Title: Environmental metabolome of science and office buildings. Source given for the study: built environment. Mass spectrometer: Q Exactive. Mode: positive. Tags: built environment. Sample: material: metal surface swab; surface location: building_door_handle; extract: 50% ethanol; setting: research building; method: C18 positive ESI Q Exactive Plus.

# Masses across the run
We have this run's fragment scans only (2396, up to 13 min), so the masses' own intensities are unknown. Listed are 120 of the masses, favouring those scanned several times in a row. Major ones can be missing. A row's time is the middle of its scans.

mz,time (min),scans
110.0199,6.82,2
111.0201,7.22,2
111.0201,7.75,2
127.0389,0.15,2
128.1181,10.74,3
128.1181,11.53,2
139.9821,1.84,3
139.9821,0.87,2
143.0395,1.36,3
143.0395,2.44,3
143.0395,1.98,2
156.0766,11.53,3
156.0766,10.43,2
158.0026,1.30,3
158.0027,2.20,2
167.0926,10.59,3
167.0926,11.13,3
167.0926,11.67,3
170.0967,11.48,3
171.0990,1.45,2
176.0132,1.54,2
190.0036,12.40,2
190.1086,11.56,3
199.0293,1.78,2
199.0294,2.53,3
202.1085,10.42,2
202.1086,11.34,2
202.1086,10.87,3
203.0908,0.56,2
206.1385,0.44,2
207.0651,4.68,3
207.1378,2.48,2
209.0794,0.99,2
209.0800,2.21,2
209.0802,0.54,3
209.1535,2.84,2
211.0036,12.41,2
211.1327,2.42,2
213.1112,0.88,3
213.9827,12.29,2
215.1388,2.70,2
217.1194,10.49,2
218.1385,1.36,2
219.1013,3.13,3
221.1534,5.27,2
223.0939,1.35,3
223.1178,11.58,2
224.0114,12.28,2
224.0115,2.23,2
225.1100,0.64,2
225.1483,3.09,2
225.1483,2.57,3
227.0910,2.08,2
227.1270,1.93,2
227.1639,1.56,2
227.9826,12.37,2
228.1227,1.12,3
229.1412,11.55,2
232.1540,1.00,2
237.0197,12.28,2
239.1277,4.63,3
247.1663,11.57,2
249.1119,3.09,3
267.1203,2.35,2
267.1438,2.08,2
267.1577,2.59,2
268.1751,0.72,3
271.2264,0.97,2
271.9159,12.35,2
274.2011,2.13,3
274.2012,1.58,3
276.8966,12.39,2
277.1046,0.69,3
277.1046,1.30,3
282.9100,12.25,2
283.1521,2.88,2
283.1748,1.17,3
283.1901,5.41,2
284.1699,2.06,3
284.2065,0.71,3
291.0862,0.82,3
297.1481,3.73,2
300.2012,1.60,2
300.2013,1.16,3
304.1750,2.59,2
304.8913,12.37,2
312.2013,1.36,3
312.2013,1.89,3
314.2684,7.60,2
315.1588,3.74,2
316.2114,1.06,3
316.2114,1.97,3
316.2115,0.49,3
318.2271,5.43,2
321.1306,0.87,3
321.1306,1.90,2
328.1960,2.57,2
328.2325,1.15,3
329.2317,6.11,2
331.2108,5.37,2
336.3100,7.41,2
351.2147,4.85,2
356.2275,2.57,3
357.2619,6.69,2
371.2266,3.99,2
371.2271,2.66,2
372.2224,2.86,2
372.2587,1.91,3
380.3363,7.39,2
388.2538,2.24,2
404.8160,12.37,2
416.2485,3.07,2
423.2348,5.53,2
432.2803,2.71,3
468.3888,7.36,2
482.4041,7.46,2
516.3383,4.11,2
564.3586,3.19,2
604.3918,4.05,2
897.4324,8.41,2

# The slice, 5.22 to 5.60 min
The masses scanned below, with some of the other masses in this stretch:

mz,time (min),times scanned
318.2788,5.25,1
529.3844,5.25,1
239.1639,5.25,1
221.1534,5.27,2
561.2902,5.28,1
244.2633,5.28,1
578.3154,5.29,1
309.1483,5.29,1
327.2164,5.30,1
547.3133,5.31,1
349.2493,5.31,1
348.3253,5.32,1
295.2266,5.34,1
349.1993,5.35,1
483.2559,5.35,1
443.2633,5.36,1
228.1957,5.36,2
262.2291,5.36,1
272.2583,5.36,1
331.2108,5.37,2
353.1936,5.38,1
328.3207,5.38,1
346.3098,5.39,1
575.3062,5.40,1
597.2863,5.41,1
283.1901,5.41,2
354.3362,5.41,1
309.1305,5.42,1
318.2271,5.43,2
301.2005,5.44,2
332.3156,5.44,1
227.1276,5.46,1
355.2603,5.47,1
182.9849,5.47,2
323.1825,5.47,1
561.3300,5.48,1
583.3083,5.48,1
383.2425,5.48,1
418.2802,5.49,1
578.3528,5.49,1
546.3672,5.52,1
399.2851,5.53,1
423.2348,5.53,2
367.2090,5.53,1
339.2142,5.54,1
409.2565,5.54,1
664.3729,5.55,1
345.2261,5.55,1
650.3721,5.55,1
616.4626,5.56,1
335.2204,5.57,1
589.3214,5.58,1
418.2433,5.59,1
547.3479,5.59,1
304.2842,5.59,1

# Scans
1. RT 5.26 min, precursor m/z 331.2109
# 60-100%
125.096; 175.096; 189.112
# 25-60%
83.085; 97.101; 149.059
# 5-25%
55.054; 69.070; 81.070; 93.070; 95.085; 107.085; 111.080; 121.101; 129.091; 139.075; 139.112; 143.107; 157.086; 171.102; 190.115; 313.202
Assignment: Likely formula C17H30O6 ([M+H]+, ion C17H31O6+).
Peaks:
55.054: C4H7+
69.070: C5H9+
81.070: C6H9+
83.085: C6H11+
93.070: C7H9+
95.085: C7H11+
97.101: C7H13+
107.085: C8H11+
111.080: C7H11O+
121.101: C9H13+
125.096: C8H13O+
129.091: C7H13O2+
139.075: C8H11O2+ (loss of C9H20O4)
139.112: C9H15O+ (loss of C8H16O5)
143.107: C8H15O2+ (loss of C9H16O4)
149.059: C9H9O2+
157.086: C8H13O3+ (loss of C9H18O3)
171.102: C9H15O3+ (loss of C8H16O3)
175.096: C8H15O4+ (loss of C9H16O2)
189.112: C9H17O4+ (loss of C8H14O2)

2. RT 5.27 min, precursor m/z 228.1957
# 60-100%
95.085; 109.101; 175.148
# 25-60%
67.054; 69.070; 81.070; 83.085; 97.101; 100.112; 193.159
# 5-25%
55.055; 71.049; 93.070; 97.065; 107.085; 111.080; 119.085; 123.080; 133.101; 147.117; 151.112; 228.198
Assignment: Composition C13H26NO2+; not identified further. Likely class: Fatty Acyls.
Peaks:
55.055: C4H7+ (loss of C9H19NO2)
67.054: C5H7+ (loss of C8H19NO2)
69.070: C5H9+ (loss of C8H17NO2)
71.049: C4H7O+ (loss of C9H19NO)
81.070: C6H9+ (loss of C7H17NO2)
83.085: C6H11+ (loss of C7H15NO2)
93.070: C7H9+
95.085: C7H11+ (loss of C6H15NO2)
97.065: C6H9O+ (loss of C7H17NO)
97.101: C7H13+ (loss of C6H13NO2)
100.112: C6H14N+ (loss of C7H12O2)
107.085: C8H11+
109.101: C8H13+ (loss of C5H13NO2)
111.080: C7H11O+ (loss of C6H15NO)
119.085: C9H11+
123.080: C8H11O+
147.117: C11H15+
151.112: C10H15O+
175.148: C13H19+ (loss of 2 H2O + NH3)
193.159: C13H21O+ (loss of H2O + NH3)
228.198: precursor

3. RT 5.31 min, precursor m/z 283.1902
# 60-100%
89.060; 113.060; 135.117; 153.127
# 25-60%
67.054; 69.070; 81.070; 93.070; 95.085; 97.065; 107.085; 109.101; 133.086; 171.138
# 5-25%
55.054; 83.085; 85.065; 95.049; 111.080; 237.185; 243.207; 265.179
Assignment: Composition C16H27O4+; not identified further.
Peaks:
55.054: C4H7+
67.054: C5H7+
69.070: C5H9+
81.070: C6H9+
83.085: C6H11+
85.065: C5H9O+ (loss of C11H18O3)
93.070: C7H9+ (loss of C9H18O4)
95.049: C6H7O+ (loss of C10H20O3)
95.085: C7H11+ (loss of C9H16O4)
97.065: C6H9O+ (loss of C10H18O3)
107.085: C8H11+ (loss of C8H16O4)
109.101: C8H13+ (loss of C8H14O4)
111.080: C7H11O+ (loss of C9H16O3)
113.060: C6H9O2+ (loss of C10H18O2)
135.117: C10H15+ (loss of C6H12O4)
153.127: C10H17O+ (loss of C6H10O3)
171.138: C10H19O2+ (loss of C6H8O2)
237.185: C15H25O2+ (loss of CH2O2)
265.179: C16H25O3+ (loss of H2O)

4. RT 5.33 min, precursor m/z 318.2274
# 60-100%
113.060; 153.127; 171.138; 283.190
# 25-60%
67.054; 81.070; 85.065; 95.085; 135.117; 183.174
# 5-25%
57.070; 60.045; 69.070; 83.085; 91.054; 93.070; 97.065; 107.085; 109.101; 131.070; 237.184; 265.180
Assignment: Composition C16H32NO5+; not identified further.
Peaks:
57.070: C4H9+
67.054: C5H7+
69.070: C5H9+
81.070: C6H9+
83.085: C6H11+
85.065: C5H9O+
91.054: C7H7+
93.070: C7H9+
95.085: C7H11+
97.065: C6H9O+
107.085: C8H11+
109.101: C8H13+
113.060: C6H9O2+
131.070: C6H11O3+ (loss of C10H21NO2)
135.117: C10H15+
153.127: C10H17O+ (loss of C6H15NO4)
171.138: C10H19O2+ (loss of C6H13NO3)
183.174: C12H23O+ (loss of C4H9NO4)
237.184: C15H25O2+
265.180: C16H25O3+ (loss of 2 H2O + NH3)
283.190: C16H27O4+ (loss of H2O + NH3)

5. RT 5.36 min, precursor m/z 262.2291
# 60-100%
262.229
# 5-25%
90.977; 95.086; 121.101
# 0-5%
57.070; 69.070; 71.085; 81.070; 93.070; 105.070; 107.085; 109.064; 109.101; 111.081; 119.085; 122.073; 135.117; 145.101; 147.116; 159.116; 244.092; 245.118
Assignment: By mass alone: 159.116 C12H15+, 147.116 C11H15+, 145.101 C11H13+, 135.117 C10H15+, 121.101 C9H13+, 119.085 C9H11+, 109.101 C8H13+, 107.085 C8H11+, 105.070 C8H9+, 95.086 C7H11+, 93.070 C7H9+, 81.070 C6H9+, 71.085 C5H11+, 69.070 C5H9+, 57.070 C4H9+. No formula scored well. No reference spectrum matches.

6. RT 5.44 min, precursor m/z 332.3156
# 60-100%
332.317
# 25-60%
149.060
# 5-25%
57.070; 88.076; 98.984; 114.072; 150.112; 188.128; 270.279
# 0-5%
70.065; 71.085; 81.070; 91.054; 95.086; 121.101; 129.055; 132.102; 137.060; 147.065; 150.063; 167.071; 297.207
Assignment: Tentative composition C19H42NO3+. This scan alone may not settle the call.

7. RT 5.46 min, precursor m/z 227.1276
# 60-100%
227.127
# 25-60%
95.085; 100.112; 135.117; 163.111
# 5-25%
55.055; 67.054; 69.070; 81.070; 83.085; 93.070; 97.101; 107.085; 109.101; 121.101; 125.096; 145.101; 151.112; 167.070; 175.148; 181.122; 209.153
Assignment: Composition C12H19O4+; not identified further.
Peaks:
55.055: C4H7+ (loss of C8H12O4)
67.054: C5H7+ (loss of C7H12O4)
69.070: C5H9+ (loss of C7H10O4)
81.070: C6H9+ (loss of C6H10O4)
83.085: C6H11+ (loss of C6H8O4)
93.070: C7H9+ (loss of C5H10O4)
95.085: C7H11+ (loss of C5H8O4)
97.101: C7H13+ (loss of C5H6O4)
107.085: C8H11+ (loss of C4H8O4)
109.101: C8H13+ (loss of C4H6O4)
121.101: C9H13+ (loss of C3H6O4)
125.096: C8H13O+ (loss of C4H6O3)
135.117: C10H15+ (loss of C2H4O4)
145.101: C11H13+
151.112: C10H15O+ (loss of C2H4O3)
163.111: C11H15O+ (loss of CH2O2 + H2O)
167.070: C9H11O3+ (loss of C3H8O)
181.122: C11H17O2+ (loss of CH2O2)
227.127: precursor

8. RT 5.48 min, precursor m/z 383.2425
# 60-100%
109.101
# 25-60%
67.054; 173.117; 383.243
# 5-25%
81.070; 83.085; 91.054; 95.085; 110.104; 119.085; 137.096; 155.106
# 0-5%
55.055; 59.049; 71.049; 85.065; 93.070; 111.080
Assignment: Tentative composition C21H35O6+. This ion alone may not settle the call.
Peaks:
55.055: C4H7+
67.054: C5H7+
81.070: C6H9+
83.085: C6H11+
91.054: C7H7+
93.070: C7H9+
95.085: C7H11+
109.101: C8H13+
111.080: C7H11O+
119.085: C9H11+
137.096: C9H13O+
155.106: C9H15O2+
173.117: C9H17O3+
383.243: precursor

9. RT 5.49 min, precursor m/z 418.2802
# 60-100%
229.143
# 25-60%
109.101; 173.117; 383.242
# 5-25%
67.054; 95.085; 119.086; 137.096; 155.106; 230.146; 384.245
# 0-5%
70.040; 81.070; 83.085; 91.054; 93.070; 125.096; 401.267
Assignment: Tentative composition C21H40NO7+.
Peaks:
67.054: C5H7+
81.070: C6H9+
83.085: C6H11+
95.085: C7H11+
109.101: C8H13+
119.086: C9H11+
137.096: C9H13O+
155.106: C9H15O2+
173.117: C9H17O3+
229.143: C12H21O4+ (loss of C9H19NO3)
383.242: C21H35O6+ (loss of H2O + NH3)

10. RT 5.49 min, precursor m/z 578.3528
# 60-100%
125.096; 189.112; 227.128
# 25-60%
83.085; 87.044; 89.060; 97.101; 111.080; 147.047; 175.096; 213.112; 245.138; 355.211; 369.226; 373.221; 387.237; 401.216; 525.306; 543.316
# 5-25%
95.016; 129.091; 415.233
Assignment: Tentative composition C28H52NO11+.
Peaks:
83.085: C6H11+
87.044: C4H7O2+
89.060: C4H9O2+
97.101: C7H13+
111.080: C7H11O+
125.096: C8H13O+
129.091: C7H13O2+
175.096: C8H15O4+
189.112: C9H17O4+
213.112: C11H17O4+
227.128: C12H19O4+
245.138: C12H21O5+
355.211: C19H31O6+
369.226: C20H33O6+
373.221: C19H33O7+
387.237: C20H35O7+ (loss of C8H17NO4)
401.216: C20H33O8+ (loss of C8H19NO3)
415.233: C21H35O8+ (loss of C7H17NO3)
525.306: C28H45O9+ (loss of 2 H2O + NH3)
543.316: C28H47O10+ (loss of H2O + NH3)

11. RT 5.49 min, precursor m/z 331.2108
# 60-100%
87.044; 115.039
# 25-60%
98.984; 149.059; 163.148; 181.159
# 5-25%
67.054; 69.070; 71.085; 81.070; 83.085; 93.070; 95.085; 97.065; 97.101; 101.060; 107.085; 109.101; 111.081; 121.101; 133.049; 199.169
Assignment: Likely formula C17H30O6 ([M+H]+, ion C17H31O6+).
Peaks:
67.054: C5H7+
69.070: C5H9+
71.085: C5H11+
81.070: C6H9+
83.085: C6H11+
87.044: C4H7O2+
93.070: C7H9+
95.085: C7H11+
97.065: C6H9O+
97.101: C7H13+
101.060: C5H9O2+
107.085: C8H11+
109.101: C8H13+
111.081: C7H11O+
115.039: C5H7O3+
121.101: C9H13+
133.049: C5H9O4+ (loss of C12H22O2)
149.059: C9H9O2+
163.148: C12H19+ (loss of C5H12O6)
181.159: C12H21O+ (loss of C5H10O5)
199.169: C12H23O2+ (loss of C5H8O4)

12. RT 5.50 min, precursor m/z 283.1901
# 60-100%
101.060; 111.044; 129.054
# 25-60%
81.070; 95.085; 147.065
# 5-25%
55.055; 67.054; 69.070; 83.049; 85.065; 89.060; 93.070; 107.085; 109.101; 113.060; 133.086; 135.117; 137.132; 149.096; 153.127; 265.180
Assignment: Composition C16H27O4+; not identified further.
Peaks:
55.055: C4H7+
67.054: C5H7+
69.070: C5H9+
81.070: C6H9+
83.049: C5H7O+
85.065: C5H9O+ (loss of C11H18O3)
93.070: C7H9+ (loss of C9H18O4)
95.085: C7H11+ (loss of C9H16O4)
101.060: C5H9O2+ (loss of C11H18O2)
107.085: C8H11+ (loss of C8H16O4)
109.101: C8H13+ (loss of C8H14O4)
111.044: C6H7O2+ (loss of C10H20O2)
113.060: C6H9O2+ (loss of C10H18O2)
129.054: C6H9O3+ (loss of C10H18O)
135.117: C10H15+ (loss of C6H12O4)
137.132: C10H17+ (loss of C6H10O4)
147.065: C6H11O4+ (loss of C10H16)
149.096: C10H13O+ (loss of C6H14O3)
153.127: C10H17O+ (loss of C6H10O3)
265.180: C16H25O3+ (loss of H2O)

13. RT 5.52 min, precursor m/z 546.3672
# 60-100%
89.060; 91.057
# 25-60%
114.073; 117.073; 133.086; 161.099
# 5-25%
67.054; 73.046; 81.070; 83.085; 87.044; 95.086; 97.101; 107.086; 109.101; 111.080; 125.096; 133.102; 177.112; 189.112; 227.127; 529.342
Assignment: Tentative composition C25H56NO9S+. This spectrum alone may not be enough to confirm it.
Structure candidates for C25H52O9S [M+NH4]+, most likely first:
CCCCCCCCCCCCCCCOCCOCCOCCOCCOCCOS(=O)(=O)O, p=0.31
other, p=0.69
Peaks:
67.054: C5H7+
81.070: C6H9+
83.085: C6H11+
87.044: C4H7O2+
89.060: C4H9O2+
91.057: C4H11S+
95.086: C7H11+
97.101: C7H13+
107.086: C8H11+
109.101: C8H13+
111.080: C7H11O+
117.073: C6H13S+
125.096: C8H13O+
161.099: C8H17OS+
189.112: C9H17O4+
227.127: C12H19O4+

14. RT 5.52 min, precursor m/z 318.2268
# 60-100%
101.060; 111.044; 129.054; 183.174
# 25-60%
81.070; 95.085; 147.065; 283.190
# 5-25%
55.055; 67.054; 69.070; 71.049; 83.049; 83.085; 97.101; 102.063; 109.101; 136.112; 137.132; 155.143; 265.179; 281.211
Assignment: Likely formula C16H28O5 ([M+NH4]+, ion C16H32NO5+).
Peaks:
55.055: C4H7+
67.054: C5H7+
69.070: C5H9+
71.049: C4H7O+
81.070: C6H9+
83.049: C5H7O+
83.085: C6H11+
95.085: C7H11+
97.101: C7H13+
101.060: C5H9O2+
109.101: C8H13+
111.044: C6H7O2+
129.054: C6H9O3+ (loss of C10H23NO2)
137.132: C10H17+ (loss of C6H15NO5)
147.065: C6H11O4+ (loss of C10H21NO)
155.143: C10H19O+ (loss of C6H13NO4)
183.174: C12H23O+ (loss of C4H9NO4)
265.179: C16H25O3+ (loss of 2 H2O + NH3)
283.190: C16H27O4+ (loss of H2O + NH3)

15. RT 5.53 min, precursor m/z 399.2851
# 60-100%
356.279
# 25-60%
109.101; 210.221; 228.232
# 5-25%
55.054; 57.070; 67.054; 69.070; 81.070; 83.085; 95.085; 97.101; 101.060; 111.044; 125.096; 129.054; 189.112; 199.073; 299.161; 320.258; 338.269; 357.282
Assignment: Formula C21H38N2O5 ([M+H]+), rings plus double bonds: 4. No structure assigned.
Peaks:
55.054: C4H7+
57.070: C4H9+
67.054: C5H7+
69.070: C5H9+
81.070: C6H9+
83.085: C6H11+
95.085: C7H11+
97.101: C7H13+
101.060: C5H9O2+
109.101: C8H13+
111.044: C6H7O2+
125.096: C8H13O+
129.054: C6H9O3+
189.112: C9H17O4+
210.221: C14H28N+ (loss of C7H11NO5)
228.232: C14H30NO+ (loss of C7H9NO4)
299.161: C14H23N2O5+ (loss of C7H16)
320.258: C20H34NO2+ (loss of CH5NO3)
338.269: C20H36NO3+ (loss of CH3NO2)
356.279: C20H38NO4+ (loss of HNCO)

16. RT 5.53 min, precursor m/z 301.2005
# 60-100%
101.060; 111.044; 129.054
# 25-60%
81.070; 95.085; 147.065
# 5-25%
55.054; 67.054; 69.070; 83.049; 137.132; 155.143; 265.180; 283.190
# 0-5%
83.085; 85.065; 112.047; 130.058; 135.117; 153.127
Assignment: Appears at about the same time as scan 14, and the two masses fit one molecule, C16H28O5, as [M+NH4]+ there and [M+H]+ here. The ion is then C16H29O5+.
Peaks:
55.054: C4H7+
67.054: C5H7+
69.070: C5H9+
81.070: C6H9+
83.049: C5H7O+
95.085: C7H11+
101.060: C5H9O2+
111.044: C6H7O2+ (loss of C10H22O3)
129.054: C6H9O3+ (loss of C10H20O2)
137.132: C10H17+ (loss of C6H12O5)
147.065: C6H11O4+ (loss of C10H18O)
155.143: C10H19O+ (loss of C6H10O4)
265.180: C16H25O3+ (loss of 2 H2O)
283.190: C16H27O4+ (loss of H2O)

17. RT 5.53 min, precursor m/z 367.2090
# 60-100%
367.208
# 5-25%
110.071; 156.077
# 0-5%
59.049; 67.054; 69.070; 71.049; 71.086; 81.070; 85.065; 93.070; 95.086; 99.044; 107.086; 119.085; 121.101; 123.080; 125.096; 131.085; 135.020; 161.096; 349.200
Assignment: Tentative composition C18H32NaO6+. This scan alone may not settle the call.

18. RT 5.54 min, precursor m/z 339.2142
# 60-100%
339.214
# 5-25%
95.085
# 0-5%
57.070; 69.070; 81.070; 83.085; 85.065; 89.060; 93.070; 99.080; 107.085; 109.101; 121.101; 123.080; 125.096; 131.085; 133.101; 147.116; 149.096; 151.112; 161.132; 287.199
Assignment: Likely formula C17H32O5 ([M+Na]+, ion C17H32NaO5+). This scan alone may not settle the call.
Peaks:
57.070: C4H9+
69.070: C5H9+
81.070: C6H9+
83.085: C6H11+
85.065: C5H9O+
93.070: C7H9+
95.085: C7H11+
99.080: C6H11O+
107.085: C8H11+
109.101: C8H13+
121.101: C9H13+
123.080: C8H11O+
125.096: C8H13O+
131.085: C10H11+
147.116: C11H15+
149.096: C10H13O+
151.112: C10H15O+
161.132: C12H17+
339.214: precursor

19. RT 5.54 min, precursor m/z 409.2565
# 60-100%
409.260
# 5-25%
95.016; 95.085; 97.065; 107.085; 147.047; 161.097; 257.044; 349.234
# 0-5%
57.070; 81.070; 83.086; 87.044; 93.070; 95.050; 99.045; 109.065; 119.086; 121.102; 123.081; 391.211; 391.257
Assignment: By mass alone: 123.081 C8H11O+, 121.102 C9H13+, 119.086 C9H11+, 109.065 C7H9O+, 107.085 C8H11+, 97.065 C6H9O+, 95.085 C7H11+, 95.050 C6H7O+, 93.070 C7H9+, 87.044 C4H7O2+, 83.086 C6H11+, 81.070 C6H9+, 57.070 C4H9+. No formula scored well. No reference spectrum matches.

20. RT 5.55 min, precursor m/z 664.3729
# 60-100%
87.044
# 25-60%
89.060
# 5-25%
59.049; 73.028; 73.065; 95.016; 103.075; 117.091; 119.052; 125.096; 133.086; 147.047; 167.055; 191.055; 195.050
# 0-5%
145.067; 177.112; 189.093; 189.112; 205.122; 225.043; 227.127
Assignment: By mass alone: 125.096 C8H13O+, 117.091 C6H13O2+, 103.075 C5H11O2+, 89.060 C4H9O2+, 87.044 C4H7O2+, 73.065 C4H9O+, 73.028 C3H5O2+, 59.049 C3H7O+. Often a marker: 89.060 (polyethylene glycol unit); isomers are possible. Ranked ion formulas (unconfirmed): C32H58NO11S+ 0.18. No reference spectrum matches.

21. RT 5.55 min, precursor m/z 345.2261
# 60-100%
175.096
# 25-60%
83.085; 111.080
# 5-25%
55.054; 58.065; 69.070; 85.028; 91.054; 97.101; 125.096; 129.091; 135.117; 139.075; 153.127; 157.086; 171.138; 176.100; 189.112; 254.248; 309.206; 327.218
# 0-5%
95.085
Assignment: Likely formula C18H32O6 ([M+H]+, ion C18H33O6+).
Structure candidates for C18H32O6 [M+H]+, most likely first:
O=C(O)CCCCCCCCCOC(=O)CCCCCCC(=O)O (in silico), p=0.10
other, p=0.90
Peaks:
55.054: C4H7+
69.070: C5H9+
83.085: C6H11+
85.028: C4H5O2+
91.054: C7H7+
95.085: C7H11+
97.101: C7H13+
111.080: C7H11O+
125.096: C8H13O+
129.091: C7H13O2+
135.117: C10H15+
139.075: C8H11O2+
153.127: C10H17O+ (loss of C8H16O5)
157.086: C8H13O3+ (loss of C10H20O3)
171.138: C10H19O2+ (loss of C8H14O4)
175.096: C8H15O4+ (loss of C10H18O2)
189.112: C9H17O4+ (loss of C9H16O2)
309.206: C18H29O4+ (loss of 2 H2O)

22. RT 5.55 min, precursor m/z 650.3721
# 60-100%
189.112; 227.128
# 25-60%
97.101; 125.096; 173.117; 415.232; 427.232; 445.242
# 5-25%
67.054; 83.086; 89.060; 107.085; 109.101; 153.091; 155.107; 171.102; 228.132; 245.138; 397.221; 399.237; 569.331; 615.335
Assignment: Tentative composition C31H56NO13+.
Peaks:
67.054: C5H7+
83.086: C6H11+
89.060: C4H9O2+
97.101: C7H13+
107.085: C8H11+
109.101: C8H13+
125.096: C8H13O+
153.091: C9H13O2+
155.107: C9H15O2+
171.102: C9H15O3+
173.117: C9H17O3+
189.112: C9H17O4+
227.128: C12H19O4+
245.138: C12H21O5+
397.221: C21H33O7+
399.237: C21H35O7+
415.232: C21H35O8+
427.232: C22H35O8+
445.242: C22H37O9+
569.331: C30H49O10+
615.335: C31H51O12+ (loss of H2O + NH3)

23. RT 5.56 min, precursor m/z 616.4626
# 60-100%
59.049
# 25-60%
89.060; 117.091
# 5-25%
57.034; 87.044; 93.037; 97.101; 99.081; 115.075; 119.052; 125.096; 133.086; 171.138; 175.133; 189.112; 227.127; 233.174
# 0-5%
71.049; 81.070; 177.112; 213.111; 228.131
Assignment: [M+NH4]+ of C30H62O11, probably PPG (10), CC(O)COC(C)COC(C)COC(C)COC(C)COC(C)COC(C)COC(C)COC(C)COC(C)CO.
Structure candidates for C30H62O11 [M+NH4]+, most likely first:
PPG (10), CC(O)COC(C)COC(C)COC(C)COC(C)COC(C)COC(C)COC(C)COC(C)COC(C)CO, p=0.76
CC(O)COC(C)COC(C)COC(C)COC(C)COCC(C)OCC(C)OCC(C)OCC(C)OCC(C)O, p=0.06
other, p=0.18
Peaks:
57.034: C3H5O+
59.049: C3H7O+
71.049: C4H7O+
87.044: C4H7O2+
89.060: C4H9O2+
97.101: C7H13+
99.081: C6H11O+
115.075: C6H11O2+
117.091: C6H13O2+
125.096: C8H13O+
171.138: C10H19O2+
175.133: C9H19O3+
189.112: C9H17O4+
227.127: C12H19O4+
233.174: C12H25O4+

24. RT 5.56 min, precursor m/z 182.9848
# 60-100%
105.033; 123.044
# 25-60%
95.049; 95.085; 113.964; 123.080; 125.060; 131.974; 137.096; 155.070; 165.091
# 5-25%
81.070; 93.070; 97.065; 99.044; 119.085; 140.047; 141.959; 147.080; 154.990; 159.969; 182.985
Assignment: Probably not a sample metabolite as such: iron adduct ion, FeC5H7N2O2+. This scan alone may not settle the call.

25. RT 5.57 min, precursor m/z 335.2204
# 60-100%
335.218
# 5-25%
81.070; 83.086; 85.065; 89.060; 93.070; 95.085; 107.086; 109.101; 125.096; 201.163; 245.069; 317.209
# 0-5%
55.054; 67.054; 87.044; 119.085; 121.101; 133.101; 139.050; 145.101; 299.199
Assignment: Mass differences fit 2 H2O to 299.199. By mass alone: 145.101 C11H13+, 125.096 C8H13O+, 121.101 C9H13+, 119.085 C9H11+, 109.101 C8H13+, 107.086 C8H11+, 95.085 C7H11+, 93.070 C7H9+, 89.060 C4H9O2+, 87.044 C4H7O2+, 85.065 C5H9O+, 83.086 C6H11+, 81.070 C6H9+, 67.054 C5H7+, 55.054 C4H7+. Often a marker: 89.060 (polyethylene glycol unit); isomers are possible. No formula scored well. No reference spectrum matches.

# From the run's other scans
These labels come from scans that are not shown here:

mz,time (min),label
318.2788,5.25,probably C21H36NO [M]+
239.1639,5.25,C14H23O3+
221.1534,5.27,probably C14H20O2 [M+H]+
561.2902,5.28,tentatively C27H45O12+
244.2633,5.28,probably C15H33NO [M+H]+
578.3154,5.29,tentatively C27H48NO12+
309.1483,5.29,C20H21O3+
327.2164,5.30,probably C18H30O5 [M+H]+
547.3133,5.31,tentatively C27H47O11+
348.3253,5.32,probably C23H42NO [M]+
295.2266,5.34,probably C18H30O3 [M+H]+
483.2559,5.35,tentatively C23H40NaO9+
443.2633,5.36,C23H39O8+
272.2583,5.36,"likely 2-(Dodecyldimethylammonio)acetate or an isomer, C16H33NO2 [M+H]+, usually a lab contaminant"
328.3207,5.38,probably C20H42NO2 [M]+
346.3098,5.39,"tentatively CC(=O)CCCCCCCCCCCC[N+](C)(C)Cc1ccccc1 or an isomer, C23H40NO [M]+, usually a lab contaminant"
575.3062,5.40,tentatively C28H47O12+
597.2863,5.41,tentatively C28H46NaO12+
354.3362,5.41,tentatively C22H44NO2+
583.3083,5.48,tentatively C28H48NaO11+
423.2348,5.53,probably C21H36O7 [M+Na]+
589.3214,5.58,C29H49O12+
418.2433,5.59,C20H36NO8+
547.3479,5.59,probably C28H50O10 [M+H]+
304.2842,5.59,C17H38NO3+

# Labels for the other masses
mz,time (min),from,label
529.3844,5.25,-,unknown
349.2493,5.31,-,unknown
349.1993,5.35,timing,probably [M+Na]+ of the molecule that gives 327.2164 (C18H30O5)
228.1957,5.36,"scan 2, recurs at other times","C13H26NO2+ (perhaps background, or a peak's tail)"
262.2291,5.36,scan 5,unknown
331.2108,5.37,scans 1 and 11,probably C17H30O6 [M+H]+
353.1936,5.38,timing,probably [M+Na]+ of the molecule that gives 331.2108 (C17H30O6)
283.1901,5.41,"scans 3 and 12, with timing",probably [M+H-H2O]+ of the molecule that gives 318.2271 (C16H28O5)
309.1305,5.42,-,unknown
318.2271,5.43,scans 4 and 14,probably C16H28O5 [M+NH4]+
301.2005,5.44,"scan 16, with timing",probably [M+H]+ of the molecule that gives 318.2271 (C16H28O5)
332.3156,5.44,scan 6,tentatively C19H42NO3+
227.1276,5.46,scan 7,C12H19O4+
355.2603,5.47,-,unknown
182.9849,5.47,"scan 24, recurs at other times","probably an iron adduct ion (perhaps background, or a peak's tail)"
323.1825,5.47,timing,probably [M+Na]+ of the molecule that gives 318.2271 (C16H28O5)
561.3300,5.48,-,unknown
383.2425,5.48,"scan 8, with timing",probably [M+H-H2O]+ of the molecule that gives 423.2348 (C21H36O7)
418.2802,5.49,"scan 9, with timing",probably [M+NH4]+ of the molecule that gives 423.2348 (C21H36O7)
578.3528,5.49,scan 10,tentatively C28H52NO11+
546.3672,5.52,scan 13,tentatively C25H56NO9S+
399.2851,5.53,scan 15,probably C21H38N2O5 [M+H]+
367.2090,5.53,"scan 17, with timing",probably [M+Na]+ of the molecule that gives 345.2261 (C18H32O6)
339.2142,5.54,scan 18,probably C17H32O5 [M+Na]+
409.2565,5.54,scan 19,unknown
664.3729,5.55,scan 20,unknown
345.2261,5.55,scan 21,probably C18H32O6 [M+H]+
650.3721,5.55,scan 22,tentatively C31H56NO13+
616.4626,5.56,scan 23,"likely PPG (10), C30H62O11 [M+NH4]+, usually a lab contaminant"
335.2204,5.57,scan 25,unknown

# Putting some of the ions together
- At 5.30 min, 2 masses probably come from one molecule, C18H30O5: 327.2164 [M+H]+ and 349.1993 [M+Na]+.
- At 5.37 min, 2 masses probably come from one molecule, C17H30O6: 331.2108 [M+H]+ and 353.1936 [M+Na]+.
- At 5.43 min, 4 masses probably come from one molecule, C16H28O5: 318.2271 [M+NH4]+, 301.2005 [M+H]+, 323.1825 [M+Na]+ and 283.1901 [M+H-H2O]+.
- At 5.53 min, 3 masses probably come from one molecule, C21H36O7: 423.2348 [M+Na]+, 418.2802 [M+NH4]+ and 383.2425 [M+H-H2O]+.
- At 5.55 min, 2 masses probably come from one molecule, C18H32O6: 345.2261 [M+H]+ and 367.2090 [M+Na]+.